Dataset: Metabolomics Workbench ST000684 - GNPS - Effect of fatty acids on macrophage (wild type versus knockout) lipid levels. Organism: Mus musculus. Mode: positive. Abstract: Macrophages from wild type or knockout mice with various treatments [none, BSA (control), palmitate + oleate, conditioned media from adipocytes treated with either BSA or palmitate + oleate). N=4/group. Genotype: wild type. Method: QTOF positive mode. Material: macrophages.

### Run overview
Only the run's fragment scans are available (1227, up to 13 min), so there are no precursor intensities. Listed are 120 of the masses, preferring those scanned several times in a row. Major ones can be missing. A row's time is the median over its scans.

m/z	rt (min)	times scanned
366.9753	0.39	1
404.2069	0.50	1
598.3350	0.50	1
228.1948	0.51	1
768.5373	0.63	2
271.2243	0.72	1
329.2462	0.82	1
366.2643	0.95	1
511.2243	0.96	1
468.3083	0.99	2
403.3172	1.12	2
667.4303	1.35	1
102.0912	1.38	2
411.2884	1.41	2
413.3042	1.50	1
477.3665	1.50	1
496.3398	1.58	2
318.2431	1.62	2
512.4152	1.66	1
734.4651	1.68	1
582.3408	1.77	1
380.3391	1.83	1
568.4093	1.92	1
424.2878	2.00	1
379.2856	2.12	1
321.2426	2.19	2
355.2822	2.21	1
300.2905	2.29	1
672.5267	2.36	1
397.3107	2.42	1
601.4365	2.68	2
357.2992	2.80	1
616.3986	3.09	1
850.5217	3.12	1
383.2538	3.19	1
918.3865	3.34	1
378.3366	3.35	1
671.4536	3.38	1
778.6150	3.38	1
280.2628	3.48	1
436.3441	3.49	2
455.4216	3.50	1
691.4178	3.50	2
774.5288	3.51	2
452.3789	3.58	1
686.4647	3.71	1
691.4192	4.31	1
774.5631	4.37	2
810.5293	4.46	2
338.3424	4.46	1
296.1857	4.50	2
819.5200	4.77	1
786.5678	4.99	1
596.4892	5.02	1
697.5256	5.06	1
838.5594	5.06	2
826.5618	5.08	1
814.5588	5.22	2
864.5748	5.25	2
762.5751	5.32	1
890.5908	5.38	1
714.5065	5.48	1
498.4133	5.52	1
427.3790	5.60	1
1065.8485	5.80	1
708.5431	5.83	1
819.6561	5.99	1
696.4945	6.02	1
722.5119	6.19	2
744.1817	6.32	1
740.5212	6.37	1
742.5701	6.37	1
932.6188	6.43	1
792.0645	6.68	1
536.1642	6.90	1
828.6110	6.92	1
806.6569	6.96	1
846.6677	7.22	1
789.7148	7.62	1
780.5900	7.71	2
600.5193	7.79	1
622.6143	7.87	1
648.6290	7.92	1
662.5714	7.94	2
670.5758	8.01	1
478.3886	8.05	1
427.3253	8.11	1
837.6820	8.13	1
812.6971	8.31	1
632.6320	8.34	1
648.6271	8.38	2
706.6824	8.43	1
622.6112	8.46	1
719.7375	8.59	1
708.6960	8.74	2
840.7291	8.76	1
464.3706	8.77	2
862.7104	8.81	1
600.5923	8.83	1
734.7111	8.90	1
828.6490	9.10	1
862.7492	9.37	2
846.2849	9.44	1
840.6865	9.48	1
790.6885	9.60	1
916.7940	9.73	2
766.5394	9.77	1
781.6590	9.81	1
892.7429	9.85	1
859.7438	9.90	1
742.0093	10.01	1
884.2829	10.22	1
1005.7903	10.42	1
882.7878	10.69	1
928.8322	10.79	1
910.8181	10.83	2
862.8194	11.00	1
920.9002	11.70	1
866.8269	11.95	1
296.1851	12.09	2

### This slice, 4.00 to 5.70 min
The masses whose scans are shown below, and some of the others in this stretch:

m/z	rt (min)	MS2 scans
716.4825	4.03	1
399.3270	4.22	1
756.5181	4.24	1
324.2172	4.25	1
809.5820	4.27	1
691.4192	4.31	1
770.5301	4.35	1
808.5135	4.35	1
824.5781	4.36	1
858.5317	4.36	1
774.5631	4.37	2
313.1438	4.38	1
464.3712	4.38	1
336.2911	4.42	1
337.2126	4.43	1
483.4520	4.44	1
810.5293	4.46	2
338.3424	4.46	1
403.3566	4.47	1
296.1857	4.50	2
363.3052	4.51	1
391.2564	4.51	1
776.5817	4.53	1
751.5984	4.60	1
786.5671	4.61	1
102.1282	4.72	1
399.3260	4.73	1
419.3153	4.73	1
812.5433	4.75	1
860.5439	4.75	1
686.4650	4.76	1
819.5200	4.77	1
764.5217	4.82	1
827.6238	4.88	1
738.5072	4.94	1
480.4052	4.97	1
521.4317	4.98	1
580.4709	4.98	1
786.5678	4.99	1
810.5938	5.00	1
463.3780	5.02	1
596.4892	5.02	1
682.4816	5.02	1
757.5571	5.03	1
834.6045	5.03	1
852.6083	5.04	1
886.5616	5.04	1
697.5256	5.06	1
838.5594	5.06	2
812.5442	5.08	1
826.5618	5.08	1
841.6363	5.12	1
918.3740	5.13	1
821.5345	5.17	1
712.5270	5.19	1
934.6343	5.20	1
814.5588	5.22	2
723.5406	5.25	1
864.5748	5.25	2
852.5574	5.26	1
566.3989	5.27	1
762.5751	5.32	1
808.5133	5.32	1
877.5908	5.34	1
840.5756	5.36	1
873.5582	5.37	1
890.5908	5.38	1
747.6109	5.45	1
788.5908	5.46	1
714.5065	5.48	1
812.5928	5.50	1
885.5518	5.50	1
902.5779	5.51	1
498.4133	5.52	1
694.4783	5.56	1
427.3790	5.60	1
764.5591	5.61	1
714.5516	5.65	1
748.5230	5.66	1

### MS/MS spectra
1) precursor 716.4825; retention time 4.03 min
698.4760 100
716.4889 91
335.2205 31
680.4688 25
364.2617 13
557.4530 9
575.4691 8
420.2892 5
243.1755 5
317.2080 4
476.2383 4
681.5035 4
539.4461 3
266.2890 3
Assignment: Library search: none. Ranked ion formulas (unconfirmed): C36H72NNaO9P+, score 0.27.

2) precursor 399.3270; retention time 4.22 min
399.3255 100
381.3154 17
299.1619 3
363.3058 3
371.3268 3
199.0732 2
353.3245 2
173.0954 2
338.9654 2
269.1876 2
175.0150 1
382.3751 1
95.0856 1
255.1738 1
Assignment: The ion is C27H43O2+. Confidence 0.93. Class: Steroids and steroid derivatives.
Peaks:
95.0856: C7H11+
173.0954: C12H13O+
255.1738: C18H23O+
363.3058: C27H39+ loss of 2 H2O
381.3154: C27H41O+ loss of H2O
399.3255: precursor
Possible structures (probability):
0.26 Calcitriol, C=C1C(=CC=C2CCCC3(C)C2CCC3C(C)CCCC(C)(C)O)CC(O)CC1O as [M+H-H2O]+
0.12 9,10-seco-5,7,10(19),22-cholestatetraene-1,3-diol, C=C1C(=CC=C2CCCC3(C)C2CCC3C(C)C=CCC(C)C)CC(O)CC1O as [M+H]+
0.12 C=C1C(=CC=C2C=CCC3(C)C2CCC3C(C)CCCC(C)(C)O)CCCC1O as [M+H]+
0.11 Secalciferol, C=C1CCC(O)CC1=CC=C1CCCC2(C)C1CCC2C(C)CCC(O)C(C)(C)O as [M+H-H2O]+
0.05 Tacalcitol, C=C1C(=CC=C2CCCC3(C)C2CCC3C(C)CCC(O)C(C)C)CC(O)CC1O as [M+H-H2O]+
0.34 something else

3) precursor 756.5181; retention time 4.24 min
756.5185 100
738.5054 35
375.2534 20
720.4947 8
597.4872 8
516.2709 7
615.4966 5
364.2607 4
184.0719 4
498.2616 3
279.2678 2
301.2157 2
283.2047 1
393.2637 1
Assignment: The ion is C41H75NO9P+. Confidence 0.98. Class: Glycerophospholipids.
Peaks:
184.0719: C5H15NO4P+
279.2678: C19H35O+
301.2157: C20H29O2+
375.2534: C23H35O4+
498.2616: C25H41NO7P+
516.2709: C25H43NO8P+
615.4966: C39H67O5+
720.4947: C41H71NO7P+ loss of 2 H2O
738.5054: C41H73NO8P+ loss of H2O
756.5185: precursor

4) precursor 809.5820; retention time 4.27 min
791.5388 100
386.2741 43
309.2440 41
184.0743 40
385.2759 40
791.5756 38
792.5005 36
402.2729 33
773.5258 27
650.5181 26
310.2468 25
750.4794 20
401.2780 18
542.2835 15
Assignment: Best ion formula, uncertain: C45H82N2O8P+.

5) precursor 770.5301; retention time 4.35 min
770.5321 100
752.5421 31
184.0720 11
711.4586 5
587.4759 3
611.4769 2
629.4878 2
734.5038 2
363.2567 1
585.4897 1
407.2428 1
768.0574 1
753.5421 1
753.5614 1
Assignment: Best ion formula, uncertain: C42H77NO9P+.

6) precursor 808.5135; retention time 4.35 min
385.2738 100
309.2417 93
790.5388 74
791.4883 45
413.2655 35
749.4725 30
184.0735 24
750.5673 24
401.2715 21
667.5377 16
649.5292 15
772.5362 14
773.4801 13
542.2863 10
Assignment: The ion is C44H75NO10P+. Confidence 0.91. Class: Glycerophospholipids.
Peaks:
184.0735: C5H15NO4P+
309.2417: C19H33O3+
542.2863: C27H45NO8P+
749.4725: C42H70O9P+ loss of C2H5NO
773.4801: C44H70O9P+ loss of H2O + NH3
791.4883: C44H72O10P+ loss of NH3

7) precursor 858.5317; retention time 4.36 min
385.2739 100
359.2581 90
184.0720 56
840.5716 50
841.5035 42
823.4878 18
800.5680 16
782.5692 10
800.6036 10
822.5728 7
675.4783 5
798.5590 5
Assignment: The ion is C48H77NO10P+. Confidence 0.99. Class: Glycerophospholipids.
Peaks:
184.0720: C5H15NO4P+
359.2581: C23H35O3+
823.4878: C48H72O9P+ loss of H2O + NH3
841.5035: C48H74O10P+ loss of NH3

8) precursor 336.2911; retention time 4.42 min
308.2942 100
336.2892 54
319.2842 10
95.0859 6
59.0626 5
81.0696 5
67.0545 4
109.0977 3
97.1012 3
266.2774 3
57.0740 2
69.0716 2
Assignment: The ion is C21H38NO2+. Confidence 0.98.
Peaks:
81.0696: C6H9+
95.0859: C7H11+
308.2942: C20H38NO+ loss of CO
336.2892: precursor

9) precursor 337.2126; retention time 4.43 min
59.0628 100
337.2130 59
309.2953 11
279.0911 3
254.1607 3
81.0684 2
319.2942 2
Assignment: The ion is C18H29N2O4+. Another ion of the same compound would help confirm this. Much of the strong signal is not assigned to this ion.

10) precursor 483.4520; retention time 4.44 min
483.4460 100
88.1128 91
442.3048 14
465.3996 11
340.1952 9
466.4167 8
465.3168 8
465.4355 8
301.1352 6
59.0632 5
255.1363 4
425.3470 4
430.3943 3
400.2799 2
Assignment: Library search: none. Ranked ion formulas (unconfirmed): C29H59N2O3+, score 0.24. By mass alone: 88.1128 C5H14N+.

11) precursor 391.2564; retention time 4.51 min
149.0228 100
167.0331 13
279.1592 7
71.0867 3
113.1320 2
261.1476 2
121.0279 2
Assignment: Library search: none. Ranked ion formulas (unconfirmed): C22H35N2O4+, score 0.15.

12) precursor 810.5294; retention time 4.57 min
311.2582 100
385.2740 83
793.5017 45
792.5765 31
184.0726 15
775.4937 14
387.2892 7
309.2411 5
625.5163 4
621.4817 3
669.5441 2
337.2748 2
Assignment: Ion C44H77NO10P+, likely [M+NH4]+ of C44H73O10P; structure open. Confidence 0.96. Class: Glycerophospholipids.
Peaks:
184.0726: C5H15NO4P+
309.2411: C19H33O3+
311.2582: C19H35O3+
385.2740: C25H37O3+
387.2892: C25H39O3+
775.4937: C44H72O9P+ loss of H2O + NH3
793.5017: C44H74O10P+ loss of NH3

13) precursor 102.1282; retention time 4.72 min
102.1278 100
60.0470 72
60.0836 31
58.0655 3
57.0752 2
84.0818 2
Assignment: Best ion formula, uncertain: C6H16N+.

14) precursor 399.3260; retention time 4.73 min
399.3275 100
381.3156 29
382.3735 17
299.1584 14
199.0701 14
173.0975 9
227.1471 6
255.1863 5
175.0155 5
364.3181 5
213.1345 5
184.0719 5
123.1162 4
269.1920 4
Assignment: The ion is C27H43O2+.

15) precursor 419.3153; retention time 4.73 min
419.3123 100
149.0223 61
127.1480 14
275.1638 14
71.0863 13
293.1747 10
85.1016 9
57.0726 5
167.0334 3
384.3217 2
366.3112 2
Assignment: The ion is C26H43O4+. Confidence 0.99. Class: Benzene and substituted derivatives.
Peaks:
71.0863: C5H11+
85.1016: C6H13+
127.1480: C9H19+
149.0223: C8H5O3+
167.0334: C8H7O4+
275.1638: C17H23O3+
293.1747: C17H25O4+
419.3123: precursor

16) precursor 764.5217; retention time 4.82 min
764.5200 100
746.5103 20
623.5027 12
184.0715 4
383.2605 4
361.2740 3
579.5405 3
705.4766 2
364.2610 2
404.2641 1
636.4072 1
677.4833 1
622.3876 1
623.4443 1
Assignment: The ion is C43H75NO8P+. Confidence 0.99. Class: Glycerophospholipids.
Peaks:
361.2740: C23H37O3+
579.5405: C40H69NO+•
622.3876: C34H57NO7P+
623.4443: C36H64O6P+
623.5027: C41H67O4+
746.5103: C43H73NO7P+ loss of H2O
764.5200: precursor

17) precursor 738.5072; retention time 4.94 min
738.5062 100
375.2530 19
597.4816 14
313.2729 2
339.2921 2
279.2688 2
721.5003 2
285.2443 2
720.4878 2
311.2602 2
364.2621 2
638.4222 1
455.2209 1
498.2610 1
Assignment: [M+H]+ of PE 36:5, C41H72NO8P (rule-based lipid annotation).
Peaks:
279.2688: C19H35O+
311.2602: C22H33N+•
313.2729: C19H37O3+
339.2921: C24H37N+•
375.2530: C23H35O4+
455.2209: C23H36O7P+
498.2610: C25H41NO7P+
638.4222: C35H61NO7P+
721.5003: C41H72NO7P+•
738.5062: precursor

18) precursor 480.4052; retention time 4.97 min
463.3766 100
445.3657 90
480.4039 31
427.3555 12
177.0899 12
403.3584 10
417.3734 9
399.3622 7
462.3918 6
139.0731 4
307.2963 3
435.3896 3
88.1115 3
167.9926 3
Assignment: The ion is C29H54NO4+. Confidence 1.00.
Peaks:
177.0899: C11H13O2+
399.3622: C28H47O+
403.3584: C27H47O2+ loss of C2H7NO2
417.3734: C28H49O2+ loss of CH5NO2
427.3555: C29H47O2+ loss of 2 H2O + NH3
445.3657: C29H49O3+ loss of H2O + NH3
462.3918: C29H52NO3+ loss of H2O
463.3766: C29H51O4+ loss of NH3
480.4039: precursor

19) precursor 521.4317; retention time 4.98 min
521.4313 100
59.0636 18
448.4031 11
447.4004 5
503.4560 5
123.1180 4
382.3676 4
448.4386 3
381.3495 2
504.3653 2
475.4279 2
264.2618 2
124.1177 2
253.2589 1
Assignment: The ion is C31H57N2O4+. Another ion of the same compound would help confirm this.

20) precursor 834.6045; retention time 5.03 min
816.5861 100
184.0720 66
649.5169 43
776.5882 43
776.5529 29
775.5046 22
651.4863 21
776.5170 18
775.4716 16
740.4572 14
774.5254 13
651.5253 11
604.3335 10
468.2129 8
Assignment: [M+H]+ of PC 40:6, C48H84NO8P (rule-based lipid annotation).
Peaks:
184.0720: C5H15NO4P+
468.2129: C23H35NO7P+
776.5170: C44H75NO8P+ loss of C4H10
776.5529: C45H79NO7P+ loss of C3H6O
816.5861: C48H83NO7P+ loss of H2O

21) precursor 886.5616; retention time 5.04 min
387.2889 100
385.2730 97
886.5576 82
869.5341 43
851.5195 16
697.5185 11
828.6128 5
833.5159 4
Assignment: Ion C50H81NO10P+, likely [M+NH4]+ of C50H77O10P; structure open. Confidence 0.98. Class: Glycerophospholipids.
Peaks:
387.2889: C25H39O3+
851.5195: C50H76O9P+ loss of H2O + NH3
869.5341: C50H78O10P+ loss of NH3
886.5576: precursor

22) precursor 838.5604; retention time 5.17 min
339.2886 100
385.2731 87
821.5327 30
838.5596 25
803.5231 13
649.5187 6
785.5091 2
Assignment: Best ion formula, uncertain: C46H81NO10P+.
Peaks:
339.2886: C21H39O3+
803.5231: C46H76O9P+ loss of H2O + NH3
821.5327: C46H78O10P+ loss of NH3
838.5596: precursor

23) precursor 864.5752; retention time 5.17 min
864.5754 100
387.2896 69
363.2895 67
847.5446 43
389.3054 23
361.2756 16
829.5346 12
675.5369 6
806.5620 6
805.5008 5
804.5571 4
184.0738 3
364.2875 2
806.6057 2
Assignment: The ion is C48H83NO10P+. Confidence 0.97. Class: Glycerophospholipids.
Peaks:
363.2895: C23H39O3+
387.2896: C25H39O3+
389.3054: C25H41O3+
804.5571: C46H79NO8P+ loss of C2H4O2
805.5008: C45H74O10P+ loss of C3H9N
829.5346: C48H78O9P+ loss of H2O + NH3
847.5446: C48H80O10P+ loss of NH3
864.5754: precursor

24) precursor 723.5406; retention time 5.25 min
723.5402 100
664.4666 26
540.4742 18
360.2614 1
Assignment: Ion C39H77N2NaO6P+, likely [M+Na]+ of C39H77N2O6P; structure open. Confidence 0.97. Class: Sphingolipids.
Peaks:
664.4666: C36H68NNaO6P+ loss of C3H9N
723.5402: precursor

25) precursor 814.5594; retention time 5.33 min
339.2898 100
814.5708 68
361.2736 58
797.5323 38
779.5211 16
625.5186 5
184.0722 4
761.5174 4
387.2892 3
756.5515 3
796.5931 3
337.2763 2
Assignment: Ion C44H81NO10P+, likely [M+NH4]+ of C44H77O10P; structure open. Confidence 0.99. Class: Glycerophospholipids.
Peaks:
184.0722: C5H15NO4P+
339.2898: C21H39O3+
361.2736: C23H37O3+
779.5211: C44H76O9P+ loss of H2O + NH3
797.5323: C44H78O10P+ loss of NH3

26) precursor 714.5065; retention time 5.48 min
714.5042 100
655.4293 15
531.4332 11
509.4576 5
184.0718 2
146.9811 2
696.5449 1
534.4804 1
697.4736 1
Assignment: Ion C37H74NNaO8P+, likely [M+Na]+ of C37H74NO8P; structure open. Confidence 0.97. Class: Glycerophospholipids.
Peaks:
146.9811: C2H5NaO4P+
509.4576: C32H61O4+
655.4293: C34H65NaO8P+ loss of C3H9N
697.4736: C37H71NaO8P+ loss of NH3
714.5042: precursor

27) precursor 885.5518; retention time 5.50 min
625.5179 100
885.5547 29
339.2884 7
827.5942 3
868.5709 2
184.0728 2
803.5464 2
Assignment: Ion C47H82O13P+, likely [M+H]+ of C47H81O13P; structure open. Confidence 0.96. Class: Glycerophospholipids.
Peaks:
339.2884: C21H39O3+
885.5547: precursor

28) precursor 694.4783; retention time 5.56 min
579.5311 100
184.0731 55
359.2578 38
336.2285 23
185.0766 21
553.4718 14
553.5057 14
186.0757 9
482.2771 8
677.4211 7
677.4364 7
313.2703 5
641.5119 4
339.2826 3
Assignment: The ion is best explained as C39H69NO7P+.
Peaks:
184.0731: C5H15NO4P+
336.2285: C16H35NO4P+
359.2578: C23H35O3+
553.4718: C34H66O3P+

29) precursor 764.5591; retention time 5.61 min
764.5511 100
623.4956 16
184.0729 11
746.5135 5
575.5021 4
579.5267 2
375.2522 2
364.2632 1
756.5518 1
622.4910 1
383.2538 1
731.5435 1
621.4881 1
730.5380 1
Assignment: [M+H]+ of PC O-36:6, C44H78NO7P (rule-based lipid annotation).
Peaks:
184.0729: C5H15NO4P+
375.2522: C23H35O4+
383.2538: C18H40O6P+
575.5021: C37H67O4+
764.5511: precursor

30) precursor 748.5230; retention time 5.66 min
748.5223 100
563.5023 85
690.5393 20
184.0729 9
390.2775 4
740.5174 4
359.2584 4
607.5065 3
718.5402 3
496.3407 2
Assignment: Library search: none. Ranked ion formulas (unconfirmed): C43H75NO7P+, score 0.15.

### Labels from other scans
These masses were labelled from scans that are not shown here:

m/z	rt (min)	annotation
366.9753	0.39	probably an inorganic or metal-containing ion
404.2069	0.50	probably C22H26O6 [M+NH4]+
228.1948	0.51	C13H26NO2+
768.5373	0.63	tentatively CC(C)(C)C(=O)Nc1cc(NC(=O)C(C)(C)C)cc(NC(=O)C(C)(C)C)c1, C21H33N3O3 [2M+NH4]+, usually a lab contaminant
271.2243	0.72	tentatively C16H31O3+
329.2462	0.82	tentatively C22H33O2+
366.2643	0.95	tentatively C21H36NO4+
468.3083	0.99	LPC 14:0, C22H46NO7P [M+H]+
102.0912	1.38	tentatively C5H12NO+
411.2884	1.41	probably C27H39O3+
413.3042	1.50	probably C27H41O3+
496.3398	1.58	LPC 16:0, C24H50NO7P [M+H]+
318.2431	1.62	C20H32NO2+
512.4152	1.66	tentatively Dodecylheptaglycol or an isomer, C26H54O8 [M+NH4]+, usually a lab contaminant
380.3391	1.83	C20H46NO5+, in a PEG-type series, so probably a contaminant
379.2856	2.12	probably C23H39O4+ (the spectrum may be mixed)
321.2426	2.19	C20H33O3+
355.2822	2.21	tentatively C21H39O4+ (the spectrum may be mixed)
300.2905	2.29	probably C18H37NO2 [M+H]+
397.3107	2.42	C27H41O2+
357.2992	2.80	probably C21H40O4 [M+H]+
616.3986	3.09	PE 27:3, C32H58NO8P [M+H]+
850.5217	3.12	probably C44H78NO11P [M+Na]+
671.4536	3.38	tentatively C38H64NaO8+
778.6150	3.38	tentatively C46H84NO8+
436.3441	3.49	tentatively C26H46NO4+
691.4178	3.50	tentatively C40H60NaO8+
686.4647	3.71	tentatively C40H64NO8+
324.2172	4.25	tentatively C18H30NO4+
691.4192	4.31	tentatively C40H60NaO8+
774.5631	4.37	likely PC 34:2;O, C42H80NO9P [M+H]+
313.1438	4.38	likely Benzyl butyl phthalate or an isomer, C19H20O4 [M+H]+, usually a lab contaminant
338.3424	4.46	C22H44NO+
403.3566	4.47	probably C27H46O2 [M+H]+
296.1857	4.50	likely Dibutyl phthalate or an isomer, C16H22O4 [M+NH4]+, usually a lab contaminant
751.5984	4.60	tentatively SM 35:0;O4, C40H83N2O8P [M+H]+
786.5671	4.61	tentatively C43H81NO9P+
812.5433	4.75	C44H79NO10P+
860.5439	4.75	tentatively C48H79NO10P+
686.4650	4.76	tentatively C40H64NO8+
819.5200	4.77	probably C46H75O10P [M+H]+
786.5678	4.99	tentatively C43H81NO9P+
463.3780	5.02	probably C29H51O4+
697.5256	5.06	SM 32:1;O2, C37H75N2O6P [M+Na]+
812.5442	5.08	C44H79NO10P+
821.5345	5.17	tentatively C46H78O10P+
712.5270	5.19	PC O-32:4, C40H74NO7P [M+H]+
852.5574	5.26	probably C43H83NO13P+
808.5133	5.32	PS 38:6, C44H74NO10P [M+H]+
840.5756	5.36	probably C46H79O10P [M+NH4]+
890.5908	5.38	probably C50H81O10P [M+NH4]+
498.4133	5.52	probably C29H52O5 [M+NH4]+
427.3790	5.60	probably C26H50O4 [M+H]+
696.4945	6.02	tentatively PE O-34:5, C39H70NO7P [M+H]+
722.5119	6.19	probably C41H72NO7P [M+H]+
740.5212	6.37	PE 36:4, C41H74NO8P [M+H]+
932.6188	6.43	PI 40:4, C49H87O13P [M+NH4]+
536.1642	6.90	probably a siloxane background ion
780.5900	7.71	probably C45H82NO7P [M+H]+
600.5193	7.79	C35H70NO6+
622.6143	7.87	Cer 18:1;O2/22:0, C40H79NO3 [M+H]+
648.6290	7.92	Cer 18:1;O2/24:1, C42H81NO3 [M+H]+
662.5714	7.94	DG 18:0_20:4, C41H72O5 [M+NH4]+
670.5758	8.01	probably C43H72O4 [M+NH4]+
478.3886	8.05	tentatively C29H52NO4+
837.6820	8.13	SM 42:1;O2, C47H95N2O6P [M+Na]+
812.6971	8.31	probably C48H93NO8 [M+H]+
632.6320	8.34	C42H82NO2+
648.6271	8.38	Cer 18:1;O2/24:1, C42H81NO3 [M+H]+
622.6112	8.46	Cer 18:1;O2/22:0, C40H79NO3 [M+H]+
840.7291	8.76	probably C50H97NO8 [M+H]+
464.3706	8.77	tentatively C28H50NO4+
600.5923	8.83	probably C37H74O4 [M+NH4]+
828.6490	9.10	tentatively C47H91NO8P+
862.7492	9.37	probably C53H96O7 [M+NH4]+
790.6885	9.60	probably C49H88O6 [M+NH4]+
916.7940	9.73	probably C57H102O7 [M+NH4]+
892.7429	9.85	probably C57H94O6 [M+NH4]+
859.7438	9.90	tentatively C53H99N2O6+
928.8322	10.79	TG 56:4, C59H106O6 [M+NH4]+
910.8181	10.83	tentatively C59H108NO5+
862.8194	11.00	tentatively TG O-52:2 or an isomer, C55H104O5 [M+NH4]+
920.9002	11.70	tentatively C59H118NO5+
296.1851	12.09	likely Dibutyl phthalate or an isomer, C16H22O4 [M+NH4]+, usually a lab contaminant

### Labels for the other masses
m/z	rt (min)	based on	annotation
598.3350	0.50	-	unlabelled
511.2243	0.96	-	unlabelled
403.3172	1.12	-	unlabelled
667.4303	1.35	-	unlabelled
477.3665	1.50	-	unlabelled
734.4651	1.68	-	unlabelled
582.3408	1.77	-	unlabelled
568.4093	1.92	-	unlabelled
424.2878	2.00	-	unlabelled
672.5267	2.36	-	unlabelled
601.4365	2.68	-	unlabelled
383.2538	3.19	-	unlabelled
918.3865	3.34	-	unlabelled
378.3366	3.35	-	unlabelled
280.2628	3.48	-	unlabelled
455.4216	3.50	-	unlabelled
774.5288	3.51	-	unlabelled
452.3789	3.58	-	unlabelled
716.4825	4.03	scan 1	unlabelled
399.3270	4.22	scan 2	C27H43O2+
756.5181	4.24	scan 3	C41H75NO9P+
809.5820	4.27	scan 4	tentatively C45H82N2O8P+
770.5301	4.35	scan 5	tentatively C42H77NO9P+
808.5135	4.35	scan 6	C44H75NO10P+
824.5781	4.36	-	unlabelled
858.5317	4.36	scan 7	C48H77NO10P+
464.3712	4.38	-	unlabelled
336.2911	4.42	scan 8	C21H38NO2+
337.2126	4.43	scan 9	probably C18H29N2O4+ (the spectrum may be mixed)
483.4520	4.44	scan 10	unlabelled
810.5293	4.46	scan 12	probably C44H73O10P [M+NH4]+
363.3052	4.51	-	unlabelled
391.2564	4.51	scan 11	unlabelled
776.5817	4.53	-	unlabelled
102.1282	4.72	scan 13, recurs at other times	tentatively C6H16N+ (perhaps background, or a peak's tail)
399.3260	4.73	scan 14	probably C27H43O2+
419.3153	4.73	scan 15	C26H43O4+
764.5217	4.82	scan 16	C43H75NO8P+
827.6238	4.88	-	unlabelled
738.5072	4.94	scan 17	PE 36:5, C41H72NO8P [M+H]+
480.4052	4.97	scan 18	C29H54NO4+
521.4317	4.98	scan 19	probably C31H57N2O4+
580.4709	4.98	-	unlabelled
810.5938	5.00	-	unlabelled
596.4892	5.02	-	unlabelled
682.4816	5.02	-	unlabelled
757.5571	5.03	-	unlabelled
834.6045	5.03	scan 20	PC 40:6, C48H84NO8P [M+H]+
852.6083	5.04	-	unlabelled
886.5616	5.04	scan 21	probably C50H77O10P [M+NH4]+
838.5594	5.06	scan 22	tentatively C46H81NO10P+
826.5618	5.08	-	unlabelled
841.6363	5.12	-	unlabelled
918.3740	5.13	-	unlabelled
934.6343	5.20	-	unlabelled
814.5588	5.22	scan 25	probably C44H77O10P [M+NH4]+
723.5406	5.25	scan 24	probably C39H77N2O6P [M+Na]+
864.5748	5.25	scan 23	C48H83NO10P+
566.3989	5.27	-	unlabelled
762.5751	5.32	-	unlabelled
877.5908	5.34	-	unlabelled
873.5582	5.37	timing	probably [M+H]+ of the molecule that gives 890.5908 (C50H81O10P)
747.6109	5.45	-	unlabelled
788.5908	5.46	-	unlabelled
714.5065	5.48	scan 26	probably C37H74NO8P [M+Na]+
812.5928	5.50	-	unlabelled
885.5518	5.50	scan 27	probably C47H81O13P [M+H]+
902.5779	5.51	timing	probably [M+NH4]+ of the molecule that gives 885.5518 (C47H81O13P)
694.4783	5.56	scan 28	C39H69NO7P+
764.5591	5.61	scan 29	PC O-36:6, C44H78NO7P [M+H]+
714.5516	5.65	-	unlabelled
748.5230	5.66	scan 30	unlabelled
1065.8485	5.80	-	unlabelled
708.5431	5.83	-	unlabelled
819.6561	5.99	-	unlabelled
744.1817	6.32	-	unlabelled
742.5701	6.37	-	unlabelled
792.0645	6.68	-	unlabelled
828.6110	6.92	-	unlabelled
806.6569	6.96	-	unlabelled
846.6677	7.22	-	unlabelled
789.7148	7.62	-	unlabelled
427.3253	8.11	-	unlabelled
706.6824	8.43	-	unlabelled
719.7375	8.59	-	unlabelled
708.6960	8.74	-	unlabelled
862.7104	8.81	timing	probably [M+Na]+ of the molecule that gives 840.7291 (C50H97NO8)
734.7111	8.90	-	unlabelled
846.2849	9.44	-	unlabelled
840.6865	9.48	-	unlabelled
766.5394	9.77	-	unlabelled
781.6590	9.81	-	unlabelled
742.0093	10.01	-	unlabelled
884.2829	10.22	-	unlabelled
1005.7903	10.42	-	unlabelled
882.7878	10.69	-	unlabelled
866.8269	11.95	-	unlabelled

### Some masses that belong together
- At 5.38 min, 2 masses probably come from one molecule, C50H81O10P: 890.5908 [M+NH4]+ and 873.5582 [M+H]+.
- At 5.50 min, 2 masses probably come from one molecule, C47H81O13P: 885.5518 [M+H]+ and 902.5779 [M+NH4]+.
- At 8.76 min, 2 masses probably come from one molecule, C50H97NO8: 840.7291 [M+H]+ and 862.7104 [M+Na]+.